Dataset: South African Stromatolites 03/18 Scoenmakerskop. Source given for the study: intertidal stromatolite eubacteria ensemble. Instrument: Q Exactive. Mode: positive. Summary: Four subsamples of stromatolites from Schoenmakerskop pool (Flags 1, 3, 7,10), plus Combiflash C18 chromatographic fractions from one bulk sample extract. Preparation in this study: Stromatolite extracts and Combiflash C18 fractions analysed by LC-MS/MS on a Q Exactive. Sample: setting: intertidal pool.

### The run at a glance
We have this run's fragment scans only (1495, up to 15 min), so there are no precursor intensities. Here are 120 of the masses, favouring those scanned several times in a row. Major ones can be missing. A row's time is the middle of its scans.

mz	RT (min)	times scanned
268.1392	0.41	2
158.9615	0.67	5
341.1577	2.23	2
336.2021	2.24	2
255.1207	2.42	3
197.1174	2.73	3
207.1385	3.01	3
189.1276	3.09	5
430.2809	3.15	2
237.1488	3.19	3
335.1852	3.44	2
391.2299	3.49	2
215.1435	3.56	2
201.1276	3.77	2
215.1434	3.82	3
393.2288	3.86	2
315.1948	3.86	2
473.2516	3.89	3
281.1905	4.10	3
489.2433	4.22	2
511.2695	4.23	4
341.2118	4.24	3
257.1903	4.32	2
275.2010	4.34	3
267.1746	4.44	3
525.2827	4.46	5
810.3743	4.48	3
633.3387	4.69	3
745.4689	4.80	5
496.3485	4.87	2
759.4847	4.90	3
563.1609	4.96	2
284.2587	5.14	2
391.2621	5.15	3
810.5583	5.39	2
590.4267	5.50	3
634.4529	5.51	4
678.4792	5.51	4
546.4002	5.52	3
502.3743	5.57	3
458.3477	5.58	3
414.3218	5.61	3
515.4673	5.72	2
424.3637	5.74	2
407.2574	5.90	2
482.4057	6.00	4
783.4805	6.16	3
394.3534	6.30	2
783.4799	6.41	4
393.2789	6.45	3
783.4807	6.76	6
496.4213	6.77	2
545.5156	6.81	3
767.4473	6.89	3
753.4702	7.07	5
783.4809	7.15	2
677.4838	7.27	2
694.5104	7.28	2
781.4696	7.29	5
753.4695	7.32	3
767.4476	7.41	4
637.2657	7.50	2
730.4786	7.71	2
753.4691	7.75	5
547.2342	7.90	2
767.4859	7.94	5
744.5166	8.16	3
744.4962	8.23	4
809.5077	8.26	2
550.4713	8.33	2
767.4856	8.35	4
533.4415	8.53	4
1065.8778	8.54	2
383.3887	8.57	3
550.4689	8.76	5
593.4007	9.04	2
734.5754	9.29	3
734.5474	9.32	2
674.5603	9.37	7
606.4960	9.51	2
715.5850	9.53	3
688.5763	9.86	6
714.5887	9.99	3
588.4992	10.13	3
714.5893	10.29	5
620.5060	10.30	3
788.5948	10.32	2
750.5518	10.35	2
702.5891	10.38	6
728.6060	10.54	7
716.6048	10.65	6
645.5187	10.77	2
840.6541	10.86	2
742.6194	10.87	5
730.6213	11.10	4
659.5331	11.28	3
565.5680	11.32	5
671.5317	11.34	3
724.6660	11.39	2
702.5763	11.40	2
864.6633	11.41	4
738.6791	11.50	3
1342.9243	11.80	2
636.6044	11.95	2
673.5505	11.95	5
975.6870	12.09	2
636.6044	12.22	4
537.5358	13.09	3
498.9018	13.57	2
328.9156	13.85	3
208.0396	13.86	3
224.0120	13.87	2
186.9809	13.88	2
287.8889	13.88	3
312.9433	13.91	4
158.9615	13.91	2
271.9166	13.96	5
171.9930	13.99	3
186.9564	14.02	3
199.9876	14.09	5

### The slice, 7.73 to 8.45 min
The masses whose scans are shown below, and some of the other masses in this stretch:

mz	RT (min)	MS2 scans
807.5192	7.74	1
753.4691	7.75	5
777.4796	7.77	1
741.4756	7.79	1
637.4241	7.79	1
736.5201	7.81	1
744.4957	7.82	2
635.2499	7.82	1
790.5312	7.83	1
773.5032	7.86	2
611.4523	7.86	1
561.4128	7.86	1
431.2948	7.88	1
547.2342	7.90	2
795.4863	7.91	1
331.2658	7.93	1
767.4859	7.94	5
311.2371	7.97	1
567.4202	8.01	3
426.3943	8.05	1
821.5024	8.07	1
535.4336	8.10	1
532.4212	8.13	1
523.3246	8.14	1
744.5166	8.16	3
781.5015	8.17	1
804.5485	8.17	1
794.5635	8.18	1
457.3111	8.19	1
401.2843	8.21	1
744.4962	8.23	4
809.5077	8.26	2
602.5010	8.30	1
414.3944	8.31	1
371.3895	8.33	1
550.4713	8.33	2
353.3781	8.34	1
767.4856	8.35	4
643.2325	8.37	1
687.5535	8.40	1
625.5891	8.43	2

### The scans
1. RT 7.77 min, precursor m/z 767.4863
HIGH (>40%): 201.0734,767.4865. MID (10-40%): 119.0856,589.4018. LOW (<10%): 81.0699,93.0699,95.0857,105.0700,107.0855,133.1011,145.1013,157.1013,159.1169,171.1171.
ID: Ion C47H68NaO7+, likely [M+Na]+ of C47H68O7; structure open. Class: Prenol lipids.
Peak assignments: 767.4865 precursor; 589.4018 C40H54NaO2+; 201.0734 C7H14NaO5+; 171.1171 C13H15+; 159.1169 C12H15+; 157.1013 C12H13+; 145.1013 C11H13+; 133.1011 C10H13+; 119.0856 C9H11+; 107.0855 C8H11+; 95.0857 C7H11+; 93.0699 C7H9+; 81.0699 C6H9+

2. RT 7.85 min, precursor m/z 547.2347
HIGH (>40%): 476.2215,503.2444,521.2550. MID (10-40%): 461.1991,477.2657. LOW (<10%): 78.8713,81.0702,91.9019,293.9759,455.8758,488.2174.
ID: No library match. Formula: undetermined. Mass differences fit CO2 to 503.2444. Fragments with one fitting formula: 81.0702 C6H9+.

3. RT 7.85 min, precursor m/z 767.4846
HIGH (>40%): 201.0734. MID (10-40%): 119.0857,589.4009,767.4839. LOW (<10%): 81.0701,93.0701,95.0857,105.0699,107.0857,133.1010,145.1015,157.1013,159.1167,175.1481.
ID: Ion C47H68NaO7+, likely [M+Na]+ of C47H68O7; structure open. Class: Prenol lipids.
Peak assignments: 767.4839 precursor; 589.4009 C40H54NaO2+; 201.0734 C7H14NaO5+; 175.1481 C13H19+; 159.1167 C12H15+; 157.1013 C12H13+; 145.1015 C11H13+; 133.1010 C10H13+; 119.0857 C9H11+; 107.0857 C8H11+; 105.0699 C8H9+; 95.0857 C7H11+; 93.0701 C7H9+; 81.0701 C6H9+

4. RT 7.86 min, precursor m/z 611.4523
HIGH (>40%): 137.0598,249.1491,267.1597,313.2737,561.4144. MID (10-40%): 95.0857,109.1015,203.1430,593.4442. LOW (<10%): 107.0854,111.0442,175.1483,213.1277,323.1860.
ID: Ion C35H63O8+, likely [M+H]+ of C35H62O8; structure open.
Peak assignments: 593.4442 C35H61O7+; 561.4144 C34H57O6+; 323.1860 C18H27O5+; 313.2737 C19H37O3+; 267.1597 C15H23O4+; 249.1491 C15H21O3+; 213.1277 C15H17O+; 203.1430 C14H19O+; 175.1483 C13H19+; 137.0598 C8H9O2+; 111.0442 C6H7O2+; 109.1015 C8H13+; 107.0854 C8H11+; 95.0857 C7H11+

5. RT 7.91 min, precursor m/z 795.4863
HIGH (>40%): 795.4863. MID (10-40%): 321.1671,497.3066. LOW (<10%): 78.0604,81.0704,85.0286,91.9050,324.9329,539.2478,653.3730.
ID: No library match. Formula: undetermined. Fragments with one fitting formula: 85.0286 C4H5O2+, 81.0704 C6H9+.

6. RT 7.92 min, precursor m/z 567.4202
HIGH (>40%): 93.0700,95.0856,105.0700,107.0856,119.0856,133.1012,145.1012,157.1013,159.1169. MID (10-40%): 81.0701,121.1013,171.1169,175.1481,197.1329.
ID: The ion is C40H55O2+. Class: Prenol lipids.
Peak assignments: 197.1329 C15H17+; 175.1481 C13H19+; 171.1169 C13H15+; 159.1169 C12H15+; 157.1013 C12H13+; 145.1012 C11H13+; 133.1012 C10H13+; 121.1013 C9H13+; 119.0856 C9H11+; 107.0856 C8H11+; 105.0700 C8H9+; 95.0856 C7H11+; 93.0700 C7H9+; 81.0701 C6H9+

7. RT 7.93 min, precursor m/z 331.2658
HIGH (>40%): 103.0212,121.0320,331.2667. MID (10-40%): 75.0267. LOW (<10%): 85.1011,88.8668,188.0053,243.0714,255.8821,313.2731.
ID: Ion C19H39O2S+, likely [M+H]+ of C19H38O2S; structure open.
Peak assignments: 331.2667 precursor; 121.0320 C4H9O2S+; 103.0212 C4H7OS+; 85.1011 C6H13+; 75.0267 C3H7S+

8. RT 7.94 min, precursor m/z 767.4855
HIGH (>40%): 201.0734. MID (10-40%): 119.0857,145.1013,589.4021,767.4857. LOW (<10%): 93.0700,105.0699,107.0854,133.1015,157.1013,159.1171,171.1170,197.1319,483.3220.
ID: Ion C47H68NaO7+, likely [M+Na]+ of C47H68O7; structure open. Class: Prenol lipids.
Peak assignments: 767.4857 precursor; 589.4021 C40H54NaO2+; 483.3220 C32H44NaO2+; 201.0734 C7H14NaO5+; 197.1319 C15H17+; 171.1170 C13H15+; 159.1171 C12H15+; 157.1013 C12H13+; 145.1013 C11H13+; 133.1015 C10H13+; 119.0857 C9H11+; 107.0854 C8H11+; 105.0699 C8H9+; 93.0700 C7H9+

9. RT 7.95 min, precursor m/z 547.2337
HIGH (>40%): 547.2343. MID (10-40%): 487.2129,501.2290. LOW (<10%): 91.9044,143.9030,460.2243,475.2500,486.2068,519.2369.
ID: Ion formula probably C33H31N4O4+.
Peak assignments: 547.2343 precursor; 501.2290 C32H29N4O2+; 487.2129 C31H27N4O2+; 475.2500 C31H31N4O+
Structure candidates for C33H30N4O4 [M+H]+, most likely first: 12% C=Cc1c(C)c2cc3nc(c4c5[nH]c(cc6nc(cc1[nH]2)C(C)=C6CC)c(C)c5C(=O)OC4=O)C(CCC=O)=C3C (in silico); 88% other

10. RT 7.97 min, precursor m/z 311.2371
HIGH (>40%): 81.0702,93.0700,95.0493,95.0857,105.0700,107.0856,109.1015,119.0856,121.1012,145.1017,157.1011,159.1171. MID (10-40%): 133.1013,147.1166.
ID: The ion is C22H31O+.
Peak assignments: 159.1171 C12H15+; 157.1011 C12H13+; 147.1166 C11H15+; 145.1017 C11H13+; 133.1013 C10H13+; 121.1012 C9H13+; 119.0856 C9H11+; 109.1015 C8H13+; 107.0856 C8H11+; 105.0700 C8H9+; 95.0857 C7H11+; 95.0493 C6H7O+; 93.0700 C7H9+; 81.0702 C6H9+

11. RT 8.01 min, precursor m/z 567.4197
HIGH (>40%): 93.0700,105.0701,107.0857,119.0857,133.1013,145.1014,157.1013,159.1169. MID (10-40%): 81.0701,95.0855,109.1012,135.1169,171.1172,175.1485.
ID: The ion is C40H55O2+. Class: Prenol lipids.
Peak assignments: 175.1485 C13H19+; 171.1172 C13H15+; 159.1169 C12H15+; 157.1013 C12H13+; 145.1014 C11H13+; 135.1169 C10H15+; 133.1013 C10H13+; 119.0857 C9H11+; 109.1012 C8H13+; 107.0857 C8H11+; 105.0701 C8H9+; 95.0855 C7H11+; 93.0700 C7H9+; 81.0701 C6H9+

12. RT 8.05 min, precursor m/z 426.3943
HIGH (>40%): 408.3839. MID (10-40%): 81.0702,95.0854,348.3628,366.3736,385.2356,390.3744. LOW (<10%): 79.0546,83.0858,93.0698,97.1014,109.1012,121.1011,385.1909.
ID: Tentatively the lipid Cer 26:1;O2 (C26H51NO3, [M+H]+).
Peak assignments: 408.3839 C26H50NO2+; 390.3744 C26H48NO+; 366.3736 C24H48NO+; 348.3628 C24H46N+; 121.1011 C9H13+; 109.1012 C8H13+; 95.0854 C7H11+; 93.0698 C7H9+; 83.0858 C6H11+; 81.0702 C6H9+

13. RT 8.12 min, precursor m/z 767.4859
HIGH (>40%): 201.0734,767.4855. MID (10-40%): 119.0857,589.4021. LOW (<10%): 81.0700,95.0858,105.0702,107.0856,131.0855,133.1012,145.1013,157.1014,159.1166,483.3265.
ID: Ion C47H68NaO7+, likely [M+Na]+ of C47H68O7; structure open. Class: Prenol lipids.
Peak assignments: 767.4855 precursor; 589.4021 C40H54NaO2+; 483.3265 C34H43O2+; 201.0734 C7H14NaO5+; 159.1166 C12H15+; 157.1014 C12H13+; 145.1013 C11H13+; 133.1012 C10H13+; 131.0855 C10H11+; 119.0857 C9H11+; 107.0856 C8H11+; 105.0702 C8H9+; 95.0858 C7H11+

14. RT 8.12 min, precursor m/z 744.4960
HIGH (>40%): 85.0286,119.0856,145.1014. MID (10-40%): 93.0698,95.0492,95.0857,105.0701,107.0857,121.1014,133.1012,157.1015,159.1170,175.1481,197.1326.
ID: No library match. Formula candidates: C43H71NO7P+ 0.38. Fragments with one fitting formula: 159.1170 C12H15+, 157.1015 C12H13+, 145.1014 C11H13+, 133.1012 C10H13+, 121.1014 C9H13+, 119.0856 C9H11+, 107.0857 C8H11+, 105.0701 C8H9+, 95.0857 C7H11+, 95.0492 C6H7O+, 93.0698 C7H9+, 85.0286 C4H5O2+.

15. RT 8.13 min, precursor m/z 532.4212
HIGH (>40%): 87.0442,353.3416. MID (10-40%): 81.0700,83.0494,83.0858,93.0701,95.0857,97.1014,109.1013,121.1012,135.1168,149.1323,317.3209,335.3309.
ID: Ion formula probably C29H58NO7+.
Peak assignments: 353.3416 C23H45O2+; 335.3309 C23H43O+; 149.1323 C11H17+; 135.1168 C10H15+; 121.1012 C9H13+; 109.1013 C8H13+; 97.1014 C7H13+; 95.0857 C7H11+; 93.0701 C7H9+; 87.0442 C4H7O2+; 83.0858 C6H11+; 83.0494 C5H7O+; 81.0700 C6H9+

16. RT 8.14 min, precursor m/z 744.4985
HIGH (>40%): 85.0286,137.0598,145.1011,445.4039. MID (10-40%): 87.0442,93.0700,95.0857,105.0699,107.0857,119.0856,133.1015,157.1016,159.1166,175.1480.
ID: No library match. Formula candidates: C43H71NO7P+ 0.17; C50H66NO4+ 0.10. Fragments with one fitting formula: 159.1166 C12H15+, 157.1016 C12H13+, 145.1011 C11H13+, 133.1015 C10H13+, 119.0856 C9H11+, 107.0857 C8H11+, 105.0699 C8H9+, 95.0857 C7H11+, 93.0700 C7H9+, 87.0442 C4H7O2+, 85.0286 C4H5O2+.

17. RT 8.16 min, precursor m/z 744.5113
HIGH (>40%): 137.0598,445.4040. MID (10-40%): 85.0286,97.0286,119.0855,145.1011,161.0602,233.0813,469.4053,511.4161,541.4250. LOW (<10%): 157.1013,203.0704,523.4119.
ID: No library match. Formula: undetermined. Fragments with one fitting formula: 157.1013 C12H13+, 145.1011 C11H13+, 119.0855 C9H11+, 97.0286 C5H5O2+, 85.0286 C4H5O2+.

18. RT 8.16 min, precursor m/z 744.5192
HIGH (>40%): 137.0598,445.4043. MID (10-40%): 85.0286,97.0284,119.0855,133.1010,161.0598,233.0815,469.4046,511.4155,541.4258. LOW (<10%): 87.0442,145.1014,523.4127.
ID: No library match. Formula candidates: C40H75NO9P+ 0.70; C47H70NO6+ 0.18. The first would be C40H74NO9P as [M+H]+. Under C40H75NO9P+: assigned ions: 523.4127 C28H60O6P+, 469.4046 C32H53O2+, 445.4043 C30H53O2+, 233.0815 C13H13O4+, 161.0598 C10H9O2+, 145.1014 C11H13+, 137.0598 C8H9O2+, 133.1010 C10H13+, 119.0855 C9H11+, 97.0284 C5H5O2+, 87.0442 C4H7O2+, 85.0286 C4H5O2+.

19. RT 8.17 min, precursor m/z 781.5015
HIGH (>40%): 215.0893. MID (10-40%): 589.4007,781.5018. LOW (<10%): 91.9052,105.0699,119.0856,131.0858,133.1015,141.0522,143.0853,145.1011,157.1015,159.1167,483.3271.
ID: Ion C48H70NaO7+, likely [M+Na]+ of C48H70O7; structure open. Class: Prenol lipids.
Peak assignments: 781.5018 precursor; 589.4007 C40H54NaO2+; 215.0893 C8H16NaO5+; 145.1011 C11H13+; 119.0856 C9H11+
Structure candidates for C48H70O7 [M+Na]+, most likely first: 43% Myxol 2'-(2,4-di-O-methyl-fucoside), COC1C(C)OC(OC(C=CC(C)=CC=CC(C)=CC=CC(C)=CC=CC=C(C)C=CC=C(C)C=CC2=C(C)CC(O)CC2(C)C)C(C)(C)O)C(OC)C1O; 57% other

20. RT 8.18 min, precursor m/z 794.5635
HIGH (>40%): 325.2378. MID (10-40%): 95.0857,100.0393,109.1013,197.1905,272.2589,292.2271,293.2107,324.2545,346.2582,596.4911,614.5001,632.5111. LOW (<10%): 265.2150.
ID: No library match. Formula: undetermined. Mass differences fit C6H10O5 to 632.5111, C6H12O6 to 614.5001. Fragments with one fitting formula: 109.1013 C8H13+, 100.0393 C4H6NO2+, 95.0857 C7H11+.

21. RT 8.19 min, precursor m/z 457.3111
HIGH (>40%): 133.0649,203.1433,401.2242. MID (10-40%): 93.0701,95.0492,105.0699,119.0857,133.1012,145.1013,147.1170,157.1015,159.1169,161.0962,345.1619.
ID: Ion C32H41O2+, likely [M+H]+ of C32H40O2; structure open.
Peak assignments: 203.1433 C14H19O+; 161.0962 C11H13O+; 159.1169 C12H15+; 157.1015 C12H13+; 147.1170 C11H15+; 145.1013 C11H13+; 133.1012 C10H13+; 133.0649 C9H9O+; 119.0857 C9H11+; 105.0699 C8H9+; 95.0492 C6H7O+; 93.0701 C7H9+
Structure candidates for C32H40O2 [M+H]+, most likely first: 21% CC(C=CC=C(C)C=CC=O)=CC=CC=C(C)C=CC=C(C)C=CC1=C(C)C(=O)CCC1(C)C (in silico); 79% other

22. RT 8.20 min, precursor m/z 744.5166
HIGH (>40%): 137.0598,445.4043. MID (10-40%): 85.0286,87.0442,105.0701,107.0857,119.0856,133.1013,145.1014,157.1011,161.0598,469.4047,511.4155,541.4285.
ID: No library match. Formula candidates: C40H75NO9P+ 0.52; C42H70N3O8+ 0.09. The first would be C40H74NO9P as [M+H]+. Under C40H75NO9P+: fragment formulas: 469.4047 C32H53O2+, 445.4043 C30H53O2+, 161.0598 C10H9O2+, 157.1011 C12H13+, 145.1014 C11H13+, 137.0598 C8H9O2+, 133.1013 C10H13+, 119.0856 C9H11+, 107.0857 C8H11+, 105.0701 C8H9+, 87.0442 C4H7O2+, 85.0286 C4H5O2+.

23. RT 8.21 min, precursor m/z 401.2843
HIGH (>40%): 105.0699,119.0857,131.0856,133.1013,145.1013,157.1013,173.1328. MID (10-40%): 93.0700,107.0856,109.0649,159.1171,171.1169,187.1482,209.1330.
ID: Ion formula probably C29H37O+. Another ion of the same compound would help confirm this.
Peak assignments: 209.1330 C16H17+; 187.1482 C14H19+; 173.1328 C13H17+; 171.1169 C13H15+; 159.1171 C12H15+; 157.1013 C12H13+; 145.1013 C11H13+; 133.1013 C10H13+; 131.0856 C10H11+; 119.0857 C9H11+; 109.0649 C7H9O+; 107.0856 C8H11+; 105.0699 C8H9+; 93.0700 C7H9+

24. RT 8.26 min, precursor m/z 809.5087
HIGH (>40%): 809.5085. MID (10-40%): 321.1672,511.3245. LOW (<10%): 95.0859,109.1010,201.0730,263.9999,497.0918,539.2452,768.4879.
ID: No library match. Formula: undetermined. Fragments with one fitting formula: 109.1010 C8H13+, 95.0859 C7H11+.

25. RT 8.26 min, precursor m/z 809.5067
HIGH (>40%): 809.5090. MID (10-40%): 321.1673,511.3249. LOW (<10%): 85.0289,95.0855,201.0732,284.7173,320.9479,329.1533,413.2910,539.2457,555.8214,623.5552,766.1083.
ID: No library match. Formula: undetermined. Fragments with one fitting formula: 95.0855 C7H11+, 85.0289 C4H5O2+.

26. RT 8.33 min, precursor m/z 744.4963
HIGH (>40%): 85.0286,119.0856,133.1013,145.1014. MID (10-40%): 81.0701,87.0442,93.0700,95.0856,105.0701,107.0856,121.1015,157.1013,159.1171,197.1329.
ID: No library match. Formula candidates: C43H71NO7P+ 0.47. Fragments with one fitting formula: 159.1171 C12H15+, 157.1013 C12H13+, 145.1014 C11H13+, 133.1013 C10H13+, 121.1015 C9H13+, 119.0856 C9H11+, 107.0856 C8H11+, 105.0701 C8H9+, 95.0856 C7H11+, 93.0700 C7H9+, 87.0442 C4H7O2+, 85.0286 C4H5O2+, 81.0701 C6H9+.

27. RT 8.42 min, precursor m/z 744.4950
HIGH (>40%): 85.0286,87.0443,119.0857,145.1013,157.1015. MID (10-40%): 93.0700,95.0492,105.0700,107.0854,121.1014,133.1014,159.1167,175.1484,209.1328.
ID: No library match. Formula candidates: C45H66N3O6+ 0.09. Fragments with one fitting formula: 159.1167 C12H15+, 157.1015 C12H13+, 145.1013 C11H13+, 133.1014 C10H13+, 121.1014 C9H13+, 119.0857 C9H11+, 107.0854 C8H11+, 105.0700 C8H9+, 95.0492 C6H7O+, 93.0700 C7H9+, 87.0443 C4H7O2+, 85.0286 C4H5O2+.

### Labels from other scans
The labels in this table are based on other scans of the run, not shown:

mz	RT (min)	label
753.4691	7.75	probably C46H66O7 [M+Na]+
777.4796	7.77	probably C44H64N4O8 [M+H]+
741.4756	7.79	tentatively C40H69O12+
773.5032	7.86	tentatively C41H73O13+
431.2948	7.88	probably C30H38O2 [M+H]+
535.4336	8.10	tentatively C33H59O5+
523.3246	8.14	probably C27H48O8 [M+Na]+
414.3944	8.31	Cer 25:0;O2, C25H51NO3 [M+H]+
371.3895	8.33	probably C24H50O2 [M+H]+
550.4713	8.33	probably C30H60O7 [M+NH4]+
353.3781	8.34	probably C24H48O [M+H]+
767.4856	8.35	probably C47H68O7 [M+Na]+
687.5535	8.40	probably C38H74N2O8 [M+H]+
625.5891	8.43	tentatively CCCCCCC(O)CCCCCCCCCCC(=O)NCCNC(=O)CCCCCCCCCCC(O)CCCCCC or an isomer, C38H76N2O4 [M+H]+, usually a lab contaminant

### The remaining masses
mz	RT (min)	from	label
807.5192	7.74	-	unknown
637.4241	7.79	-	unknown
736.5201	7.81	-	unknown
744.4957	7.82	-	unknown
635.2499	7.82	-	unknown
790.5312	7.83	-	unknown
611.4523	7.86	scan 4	probably C35H62O8 [M+H]+
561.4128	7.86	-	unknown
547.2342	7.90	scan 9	tentatively C33H31N4O4+
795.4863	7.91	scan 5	unknown
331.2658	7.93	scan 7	probably C19H38O2S [M+H]+
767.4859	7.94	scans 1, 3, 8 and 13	probably C47H68O7 [M+Na]+
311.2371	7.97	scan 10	C22H31O+
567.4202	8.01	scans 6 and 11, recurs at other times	C40H55O2+ (perhaps background, or a peak's tail)
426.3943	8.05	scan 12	tentatively Cer 26:1;O2, C26H51NO3 [M+H]+
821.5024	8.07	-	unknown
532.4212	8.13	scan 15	tentatively C29H58NO7+
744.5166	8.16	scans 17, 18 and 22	unknown
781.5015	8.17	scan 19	probably C48H70O7 [M+Na]+
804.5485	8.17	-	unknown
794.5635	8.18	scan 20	unknown
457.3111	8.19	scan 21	probably C32H40O2 [M+H]+
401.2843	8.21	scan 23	tentatively C29H37O+
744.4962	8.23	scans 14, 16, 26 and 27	unknown
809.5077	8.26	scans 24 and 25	unknown
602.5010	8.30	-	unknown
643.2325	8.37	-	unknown